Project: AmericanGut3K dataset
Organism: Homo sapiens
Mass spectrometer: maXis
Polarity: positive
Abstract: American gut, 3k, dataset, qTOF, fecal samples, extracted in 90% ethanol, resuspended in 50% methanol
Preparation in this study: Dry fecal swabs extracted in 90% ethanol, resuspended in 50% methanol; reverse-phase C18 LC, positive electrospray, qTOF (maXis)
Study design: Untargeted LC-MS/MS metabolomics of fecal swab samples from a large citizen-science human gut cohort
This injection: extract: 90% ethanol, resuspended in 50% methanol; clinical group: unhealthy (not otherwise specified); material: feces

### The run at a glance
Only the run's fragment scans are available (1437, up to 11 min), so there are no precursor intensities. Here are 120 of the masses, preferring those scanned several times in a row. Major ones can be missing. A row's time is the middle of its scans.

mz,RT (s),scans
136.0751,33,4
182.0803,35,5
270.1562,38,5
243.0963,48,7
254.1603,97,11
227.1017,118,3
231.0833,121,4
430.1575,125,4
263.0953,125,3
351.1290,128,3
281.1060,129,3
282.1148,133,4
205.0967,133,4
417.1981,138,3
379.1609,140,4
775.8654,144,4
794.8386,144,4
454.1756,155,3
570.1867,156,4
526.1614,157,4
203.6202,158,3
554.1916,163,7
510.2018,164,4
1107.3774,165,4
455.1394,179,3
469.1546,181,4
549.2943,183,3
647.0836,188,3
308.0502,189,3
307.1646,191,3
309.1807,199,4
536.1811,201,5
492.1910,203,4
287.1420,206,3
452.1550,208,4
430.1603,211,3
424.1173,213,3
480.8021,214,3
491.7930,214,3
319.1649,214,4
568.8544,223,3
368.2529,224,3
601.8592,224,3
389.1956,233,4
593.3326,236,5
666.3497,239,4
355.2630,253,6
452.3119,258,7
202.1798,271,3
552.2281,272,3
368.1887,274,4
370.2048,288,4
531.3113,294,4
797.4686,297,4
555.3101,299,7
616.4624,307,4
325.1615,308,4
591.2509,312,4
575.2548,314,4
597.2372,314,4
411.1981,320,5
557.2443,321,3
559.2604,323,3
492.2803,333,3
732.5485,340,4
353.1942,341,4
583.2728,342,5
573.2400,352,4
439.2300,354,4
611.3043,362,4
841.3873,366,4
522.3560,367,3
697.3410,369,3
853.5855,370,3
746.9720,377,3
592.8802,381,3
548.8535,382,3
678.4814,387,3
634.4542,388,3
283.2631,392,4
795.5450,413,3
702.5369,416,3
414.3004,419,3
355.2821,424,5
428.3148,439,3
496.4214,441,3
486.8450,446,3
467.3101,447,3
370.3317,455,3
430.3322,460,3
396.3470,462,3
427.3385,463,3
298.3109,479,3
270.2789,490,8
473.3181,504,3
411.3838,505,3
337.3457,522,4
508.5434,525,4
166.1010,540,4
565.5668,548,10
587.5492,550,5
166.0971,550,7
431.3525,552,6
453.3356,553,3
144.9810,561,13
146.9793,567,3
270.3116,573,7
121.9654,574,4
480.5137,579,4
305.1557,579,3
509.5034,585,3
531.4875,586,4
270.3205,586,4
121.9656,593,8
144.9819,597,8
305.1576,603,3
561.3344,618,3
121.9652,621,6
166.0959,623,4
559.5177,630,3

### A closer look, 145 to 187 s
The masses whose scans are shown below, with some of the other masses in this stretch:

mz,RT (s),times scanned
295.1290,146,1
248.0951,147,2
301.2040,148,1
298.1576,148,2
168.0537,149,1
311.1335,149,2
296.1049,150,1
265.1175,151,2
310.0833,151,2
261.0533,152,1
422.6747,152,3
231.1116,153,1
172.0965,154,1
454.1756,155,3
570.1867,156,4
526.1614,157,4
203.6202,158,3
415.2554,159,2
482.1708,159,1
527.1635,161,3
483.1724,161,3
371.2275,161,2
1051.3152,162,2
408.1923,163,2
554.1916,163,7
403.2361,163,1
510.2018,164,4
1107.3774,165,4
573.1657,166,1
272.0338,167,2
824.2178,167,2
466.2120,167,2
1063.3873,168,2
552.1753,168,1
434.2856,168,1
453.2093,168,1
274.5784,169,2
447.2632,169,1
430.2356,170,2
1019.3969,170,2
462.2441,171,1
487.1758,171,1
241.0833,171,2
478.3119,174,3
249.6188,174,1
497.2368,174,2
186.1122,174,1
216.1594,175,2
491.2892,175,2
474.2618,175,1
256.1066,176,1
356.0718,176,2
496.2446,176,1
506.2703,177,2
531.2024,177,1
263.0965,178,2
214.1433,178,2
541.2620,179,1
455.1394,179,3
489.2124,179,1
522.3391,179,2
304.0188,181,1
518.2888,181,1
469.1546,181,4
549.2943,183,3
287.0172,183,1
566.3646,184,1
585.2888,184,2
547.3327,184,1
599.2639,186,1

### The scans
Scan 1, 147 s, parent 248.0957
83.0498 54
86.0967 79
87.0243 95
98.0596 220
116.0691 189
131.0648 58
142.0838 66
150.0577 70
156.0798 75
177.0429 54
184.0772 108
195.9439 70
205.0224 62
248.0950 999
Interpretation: Candidate ion formulas, none certain: C10H18NO4S+, score 0.15. By mass alone: 156.0798 C11H10N+, 86.0967 C5H12N+, 83.0498 C5H7O+. Commonly read as 86.0967 (leucine or isoleucine immonium), though other structures fit.

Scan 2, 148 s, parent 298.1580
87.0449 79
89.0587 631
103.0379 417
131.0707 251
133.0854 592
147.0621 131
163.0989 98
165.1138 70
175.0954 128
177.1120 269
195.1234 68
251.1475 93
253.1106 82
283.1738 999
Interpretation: By mass alone: 103.0379 C4H7O3+, 89.0587 C4H9O2+. Commonly read as 89.0587 (polyethylene glycol unit), though other structures fit.

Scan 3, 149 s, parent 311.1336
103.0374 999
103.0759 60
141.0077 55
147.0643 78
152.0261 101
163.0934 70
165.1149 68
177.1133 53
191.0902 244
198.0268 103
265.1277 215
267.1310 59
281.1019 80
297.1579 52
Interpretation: Best ion formula, uncertain: C12H23O9+. This scan alone may not settle the call. Much of the strong signal is not assigned to this ion.

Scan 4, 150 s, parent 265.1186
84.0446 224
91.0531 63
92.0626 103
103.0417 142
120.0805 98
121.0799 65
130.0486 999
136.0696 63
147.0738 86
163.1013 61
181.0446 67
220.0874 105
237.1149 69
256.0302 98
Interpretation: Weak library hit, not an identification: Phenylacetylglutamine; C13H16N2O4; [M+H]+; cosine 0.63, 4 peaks. Candidate ion formulas, none certain: C13H17N2O4+, score 0.82. Top candidate: [M+H]+ of C13H16N2O4. Under C13H17N2O4+: fragments: 130.0486 C5H8NO3+, 120.0805 C8H10N+, 91.0531 C7H7+, 84.0446 C4H6NO+.

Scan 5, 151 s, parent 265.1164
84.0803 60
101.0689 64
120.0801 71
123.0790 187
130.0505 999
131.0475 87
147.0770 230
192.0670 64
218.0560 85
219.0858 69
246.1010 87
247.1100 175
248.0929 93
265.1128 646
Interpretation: Best ion formula, uncertain: C11H18N2NaO4+. Estimated probability 0.55. Likely class: Carboxylic acids and derivatives.
Annotated peaks: 265.1128 precursor; 147.0770 C8H12NaO+; 131.0475 C9H7O+; 130.0505 C6H7N2Na+•; 123.0790 C8H11O+; 120.0801 C8H10N+; 84.0803 C5H10N+

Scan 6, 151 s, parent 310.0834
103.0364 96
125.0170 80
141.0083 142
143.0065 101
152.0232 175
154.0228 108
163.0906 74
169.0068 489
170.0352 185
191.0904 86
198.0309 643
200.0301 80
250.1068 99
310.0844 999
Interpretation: Best ion formula, uncertain: C15H17ClNO4+. This scan alone may not settle the call.

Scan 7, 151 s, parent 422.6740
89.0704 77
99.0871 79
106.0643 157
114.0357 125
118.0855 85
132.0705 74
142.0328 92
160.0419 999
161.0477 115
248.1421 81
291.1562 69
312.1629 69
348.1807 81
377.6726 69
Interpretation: By mass alone: 118.0855 C5H12NO2+, 106.0643 C7H8N+, 89.0704 C3H9N2O+.

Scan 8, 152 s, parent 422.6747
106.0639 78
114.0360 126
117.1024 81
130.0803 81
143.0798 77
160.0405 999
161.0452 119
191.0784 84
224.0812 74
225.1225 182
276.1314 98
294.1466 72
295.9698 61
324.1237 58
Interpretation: By mass alone: 117.1024 C5H13N2O+, 106.0639 C7H8N+.

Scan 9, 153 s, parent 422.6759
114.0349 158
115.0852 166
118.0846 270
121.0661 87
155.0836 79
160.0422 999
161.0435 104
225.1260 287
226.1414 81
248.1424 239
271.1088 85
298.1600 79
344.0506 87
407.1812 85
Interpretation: By mass alone: 115.0852 C5H11N2O+.

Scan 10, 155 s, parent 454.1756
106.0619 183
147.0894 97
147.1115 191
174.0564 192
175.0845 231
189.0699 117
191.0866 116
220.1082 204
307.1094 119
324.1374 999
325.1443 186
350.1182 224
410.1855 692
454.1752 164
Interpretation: C19H28N5O6S+; most likely C19H27N5O6S as [M+H]+. No structure assigned. Estimated probability 0.79.
Annotated peaks: 454.1752 precursor; 410.1855 C18H28N5O4S+ (CO2 lost); 307.1094 C15H19N2O3S+; 189.0699 C15H9+; 175.0845 C8H9N5+•; 147.1115 C6H15N2O2+

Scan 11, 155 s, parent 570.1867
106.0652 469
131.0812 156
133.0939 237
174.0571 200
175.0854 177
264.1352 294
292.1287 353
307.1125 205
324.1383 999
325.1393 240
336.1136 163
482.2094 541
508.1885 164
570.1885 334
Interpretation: Best ion formula, uncertain: C23H32N5O10S+. Estimated probability 0.63.
Annotated peaks: 570.1885 precursor; 508.1885 C23H30N3O10+ (H2N2S lost); 482.2094 C22H32N3O9+ (CN2OS lost); 336.1136 C10H18N5O8+; 292.1287 C14H18N3O4+; 264.1352 C10H22N3O3S+; 175.0854 C10H11N2O+; 174.0571 C7H12NO2S+; 131.0812 C5H11N2O2+; 106.0652 C7H8N+

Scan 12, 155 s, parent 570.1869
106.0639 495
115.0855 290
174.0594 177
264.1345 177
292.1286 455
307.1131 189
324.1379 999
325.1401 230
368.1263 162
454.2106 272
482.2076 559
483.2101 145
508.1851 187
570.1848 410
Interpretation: Best ion formula, uncertain: C23H32N5O10S+. Estimated probability 0.63.
Annotated peaks: 570.1848 precursor; 508.1851 C22H30N5O7S+ (CH2O3 lost); 482.2076 C21H32N5O6S+ (C2O4 lost); 454.2106 C20H32N5O5S+; 292.1286 C14H18N3O4+; 115.0855 C5H11N2O+; 106.0639 C7H8N+

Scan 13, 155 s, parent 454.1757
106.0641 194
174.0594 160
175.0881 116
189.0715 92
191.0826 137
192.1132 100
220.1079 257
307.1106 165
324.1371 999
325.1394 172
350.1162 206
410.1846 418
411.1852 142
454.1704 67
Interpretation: C19H28N5O6S+; most likely C19H27N5O6S as [M+H]+. No structure assigned. Estimated probability 0.80.
Annotated peaks: 454.1704 precursor; 410.1846 C18H28N5O4S+ (CO2 lost); 350.1162 C16H20N3O4S+; 324.1371 C15H22N3O3S+; 307.1106 C15H19N2O3S+; 220.1079 C11H14N3O2+; 192.1132 C10H14N3O+; 189.0715 C12H13S+; 106.0641 C7H8N+

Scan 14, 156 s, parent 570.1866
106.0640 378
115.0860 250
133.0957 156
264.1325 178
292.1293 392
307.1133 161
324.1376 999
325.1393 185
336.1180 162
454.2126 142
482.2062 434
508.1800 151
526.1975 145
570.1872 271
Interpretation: Best ion formula, uncertain: C23H32N5O10S+. Estimated probability 0.63.
Annotated peaks: 570.1872 precursor; 526.1975 C22H32N5O8S+ (CO2 lost); 482.2062 C21H32N5O6S+ (C2O4 lost); 454.2126 C20H32N5O5S+; 264.1325 C13H18N3O3+; 133.0957 C5H13N2O2+; 115.0860 C5H11N2O+; 106.0640 C7H8N+

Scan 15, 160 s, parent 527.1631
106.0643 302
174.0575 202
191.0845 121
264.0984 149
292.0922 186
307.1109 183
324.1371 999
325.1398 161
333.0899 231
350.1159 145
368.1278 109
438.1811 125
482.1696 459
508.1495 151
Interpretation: By mass alone: 106.0643 C7H8N+.

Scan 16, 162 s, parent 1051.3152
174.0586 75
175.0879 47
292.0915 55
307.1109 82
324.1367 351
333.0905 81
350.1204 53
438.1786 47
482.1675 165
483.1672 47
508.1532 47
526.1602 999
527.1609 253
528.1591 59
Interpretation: Best ion formula, uncertain: C42H55N10O18S2+. Much of the strong signal is not assigned to this ion.

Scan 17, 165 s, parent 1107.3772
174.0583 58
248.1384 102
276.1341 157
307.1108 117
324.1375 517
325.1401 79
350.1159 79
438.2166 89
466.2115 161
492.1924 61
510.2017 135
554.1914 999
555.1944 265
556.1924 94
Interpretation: Best ion formula, uncertain: C46H63N10O18S2+. Another ion of the same compound would help confirm this. Much of the strong signal is not assigned to this ion.

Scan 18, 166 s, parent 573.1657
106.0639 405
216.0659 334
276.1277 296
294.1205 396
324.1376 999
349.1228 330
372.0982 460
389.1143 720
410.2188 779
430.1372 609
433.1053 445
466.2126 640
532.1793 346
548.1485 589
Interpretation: By mass alone: 106.0639 C7H8N+.

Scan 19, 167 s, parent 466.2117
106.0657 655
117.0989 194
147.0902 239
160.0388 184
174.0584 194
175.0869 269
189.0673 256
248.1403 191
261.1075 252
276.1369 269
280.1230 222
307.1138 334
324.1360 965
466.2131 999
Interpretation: By mass alone: 147.0902 C9H11N2+.

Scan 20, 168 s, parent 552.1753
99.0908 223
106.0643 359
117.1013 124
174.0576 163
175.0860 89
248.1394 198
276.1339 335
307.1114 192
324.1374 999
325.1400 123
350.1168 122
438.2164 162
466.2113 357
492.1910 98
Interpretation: By mass alone: 117.1013 C5H13N2O+, 106.0643 C7H8N+, 99.0908 C5H11N2+.

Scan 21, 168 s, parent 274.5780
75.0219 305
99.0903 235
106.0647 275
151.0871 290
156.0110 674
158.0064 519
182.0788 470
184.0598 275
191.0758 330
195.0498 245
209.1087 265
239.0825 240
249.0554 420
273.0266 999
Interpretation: No annotation.

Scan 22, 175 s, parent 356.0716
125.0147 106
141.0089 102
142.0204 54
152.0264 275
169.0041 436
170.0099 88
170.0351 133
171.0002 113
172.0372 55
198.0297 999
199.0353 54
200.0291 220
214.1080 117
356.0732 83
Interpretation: Best ion formula, uncertain: C16H19ClNO4S+. Estimated probability 0.72. Likely class: Carboxylic acids and derivatives.
Annotated peaks: 356.0732 precursor; 200.0291 C9H11ClNS+; 198.0297 C9H9ClNO2+; 172.0372 C4H11ClNO4+; 170.0351 C8H9ClNO+; 169.0041 C8H6ClO2+; 152.0264 C8H7ClN+; 141.0089 C7H6ClO+; 125.0147 C7H6Cl+

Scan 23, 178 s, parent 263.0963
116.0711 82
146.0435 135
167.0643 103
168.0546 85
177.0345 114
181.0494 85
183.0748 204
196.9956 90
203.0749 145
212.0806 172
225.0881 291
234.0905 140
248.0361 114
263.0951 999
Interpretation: Mass differences fit C2H4O2 to 203.0749.

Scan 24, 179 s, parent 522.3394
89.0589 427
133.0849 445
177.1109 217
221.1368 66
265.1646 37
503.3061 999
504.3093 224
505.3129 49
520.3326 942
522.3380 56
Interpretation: Tentatively undecaethylene glycol, OCCOCCOCCOCCOCCOCCOCCOCCOCCOCCOCCO or a related isomer (C22H46O12, [M+NH4]+). What was isolated is the M+2 isotope of that ion. Estimated probability 0.52.

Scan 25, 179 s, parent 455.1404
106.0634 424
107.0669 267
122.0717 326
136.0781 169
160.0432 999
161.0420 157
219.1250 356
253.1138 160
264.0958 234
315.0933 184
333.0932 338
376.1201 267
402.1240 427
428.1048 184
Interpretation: Unknown.

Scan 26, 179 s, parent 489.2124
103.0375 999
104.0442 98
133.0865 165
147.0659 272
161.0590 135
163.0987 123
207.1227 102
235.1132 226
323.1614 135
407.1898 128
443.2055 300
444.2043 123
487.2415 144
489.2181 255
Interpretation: Best ion formula, uncertain: C26H33O9+. Estimated probability 0.79.
Annotated peaks: 443.2055 C25H31O7+ (CH2O2 lost); 323.1614 C21H23O3+; 207.1227 C9H19O5+; 161.0590 C10H9O2+; 103.0375 C4H7O3+

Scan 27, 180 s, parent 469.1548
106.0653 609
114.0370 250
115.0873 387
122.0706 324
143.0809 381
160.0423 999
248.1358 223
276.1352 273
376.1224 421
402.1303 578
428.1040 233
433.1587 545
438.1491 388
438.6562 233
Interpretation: By mass alone: 143.0809 C6H11N2O2+, 106.0653 C7H8N+.

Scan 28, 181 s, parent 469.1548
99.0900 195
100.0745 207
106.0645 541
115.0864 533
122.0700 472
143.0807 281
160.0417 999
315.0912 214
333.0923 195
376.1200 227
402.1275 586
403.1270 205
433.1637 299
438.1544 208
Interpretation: By mass alone: 143.0807 C6H11N2O2+, 122.0700 C6H8N3+, 115.0864 C5H11N2O+, 106.0645 C7H8N+.

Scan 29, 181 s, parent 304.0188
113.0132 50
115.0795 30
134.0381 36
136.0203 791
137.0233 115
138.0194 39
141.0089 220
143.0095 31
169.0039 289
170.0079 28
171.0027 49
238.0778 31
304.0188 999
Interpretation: Best ion formula, uncertain: C15H11ClNO2S+. Estimated probability 0.83.
Chance of each structure for C15H11ClNO2S [M]+: O=C(O)C(c1ccccc1Cl)[n+]1ccc2sccc2c1 (14%); not listed (86%)
Annotated peaks: 304.0188 precursor; 169.0039 C8H6ClO2+; 141.0089 C7H6ClO+; 136.0203 C7H6NS+

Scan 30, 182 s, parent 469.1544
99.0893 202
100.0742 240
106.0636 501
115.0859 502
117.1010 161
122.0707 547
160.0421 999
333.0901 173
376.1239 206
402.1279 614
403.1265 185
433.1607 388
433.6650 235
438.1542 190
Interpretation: Candidate ion formulas, none certain: C23H25N4O5S+, score 0.09. By mass alone: 117.1010 C5H13N2O+, 115.0859 C5H11N2O+.

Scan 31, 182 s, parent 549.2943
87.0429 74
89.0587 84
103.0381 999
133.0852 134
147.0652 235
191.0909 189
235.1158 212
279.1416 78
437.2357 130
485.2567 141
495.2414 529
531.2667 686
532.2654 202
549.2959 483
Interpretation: Mass differences fit NH3 to 532.2654. By mass alone: 103.0381 C4H7O3+, 89.0587 C4H9O2+, 87.0429 C4H7O2+.

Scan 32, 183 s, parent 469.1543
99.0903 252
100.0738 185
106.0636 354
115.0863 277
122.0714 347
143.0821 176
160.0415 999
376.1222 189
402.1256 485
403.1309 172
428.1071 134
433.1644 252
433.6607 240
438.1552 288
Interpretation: By mass alone: 115.0863 C5H11N2O+, 99.0903 C5H11N2+.

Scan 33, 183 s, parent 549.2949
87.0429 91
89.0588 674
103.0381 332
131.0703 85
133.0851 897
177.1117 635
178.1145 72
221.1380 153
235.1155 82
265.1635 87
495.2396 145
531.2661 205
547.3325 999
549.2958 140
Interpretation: By mass alone: 131.0703 C6H11O3+, 103.0381 C4H7O3+, 89.0588 C4H9O2+, 87.0429 C4H7O2+. Commonly read as 89.0588 (polyethylene glycol unit), though other structures fit.

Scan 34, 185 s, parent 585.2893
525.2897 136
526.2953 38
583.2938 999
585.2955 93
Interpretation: Best ion formula, uncertain: C24H50KO13+. Another ion of the same compound would help confirm this. Much of the strong signal is not assigned to this ion.

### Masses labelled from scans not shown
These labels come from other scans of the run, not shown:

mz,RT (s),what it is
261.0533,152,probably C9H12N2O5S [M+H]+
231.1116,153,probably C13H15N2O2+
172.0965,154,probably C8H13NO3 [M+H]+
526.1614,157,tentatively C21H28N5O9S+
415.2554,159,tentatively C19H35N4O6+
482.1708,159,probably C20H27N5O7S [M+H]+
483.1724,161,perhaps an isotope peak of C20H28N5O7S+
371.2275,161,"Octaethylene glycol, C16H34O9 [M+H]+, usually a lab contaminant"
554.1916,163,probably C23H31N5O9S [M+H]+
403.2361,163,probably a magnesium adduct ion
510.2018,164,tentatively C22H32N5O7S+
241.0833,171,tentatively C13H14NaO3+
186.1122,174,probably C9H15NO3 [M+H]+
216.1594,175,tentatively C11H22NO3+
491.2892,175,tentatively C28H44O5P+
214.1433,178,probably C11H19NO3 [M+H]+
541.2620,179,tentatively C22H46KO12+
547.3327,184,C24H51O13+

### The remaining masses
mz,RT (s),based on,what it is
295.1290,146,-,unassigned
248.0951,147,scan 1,unassigned
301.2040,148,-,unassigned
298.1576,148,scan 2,unassigned
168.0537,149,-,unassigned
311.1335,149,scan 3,tentatively C12H23O9+ (the spectrum may be mixed)
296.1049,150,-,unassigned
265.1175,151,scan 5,tentatively C11H18N2NaO4+
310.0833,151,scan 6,tentatively C15H17ClNO4+
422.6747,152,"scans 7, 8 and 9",unassigned
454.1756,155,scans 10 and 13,probably C19H27N5O6S [M+H]+
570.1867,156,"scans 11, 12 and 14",tentatively C23H32N5O10S+
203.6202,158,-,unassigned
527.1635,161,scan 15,unassigned
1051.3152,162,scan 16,tentatively C42H55N10O18S2+ (the spectrum may be mixed)
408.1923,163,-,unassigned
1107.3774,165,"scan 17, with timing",probably [2M+H]+ of the molecule that gives 554.1916 (C23H31N5O9S)
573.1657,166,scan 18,unassigned
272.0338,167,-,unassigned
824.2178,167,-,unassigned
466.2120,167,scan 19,unassigned
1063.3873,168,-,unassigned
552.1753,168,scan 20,unassigned
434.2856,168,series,"probably a PEG-type polymer or detergent, in a series 44.026 Da apart in neutral mass"
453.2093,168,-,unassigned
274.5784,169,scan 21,unassigned
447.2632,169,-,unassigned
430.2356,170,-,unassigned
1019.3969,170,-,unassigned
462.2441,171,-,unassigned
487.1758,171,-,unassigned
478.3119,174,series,"probably a PEG-type polymer or detergent, in a series 44.026 Da apart in neutral mass"
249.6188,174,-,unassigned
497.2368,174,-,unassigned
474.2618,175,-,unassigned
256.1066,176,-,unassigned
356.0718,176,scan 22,tentatively C16H19ClNO4S+
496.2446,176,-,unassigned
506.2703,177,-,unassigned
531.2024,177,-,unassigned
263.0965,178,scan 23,unassigned
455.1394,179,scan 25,unassigned
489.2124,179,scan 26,tentatively C26H33O9+
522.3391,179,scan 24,"perhaps an isotope peak of C22H50NO12+, in a PEG-type series, so probably a contaminant"
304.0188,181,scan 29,tentatively C15H11ClNO2S+
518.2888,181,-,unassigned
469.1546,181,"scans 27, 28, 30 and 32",unassigned
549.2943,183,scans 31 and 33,unassigned
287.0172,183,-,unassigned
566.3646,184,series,"probably a PEG-type polymer or detergent, in a series 44.026 Da apart in neutral mass"
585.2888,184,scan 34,tentatively C24H50KO13+ (the spectrum may be mixed)
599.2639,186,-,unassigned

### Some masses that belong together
- At 163 s, 2 masses probably come from one molecule, C23H31N5O9S: 554.1916 [M+H]+ and 1107.3774 [2M+H]+.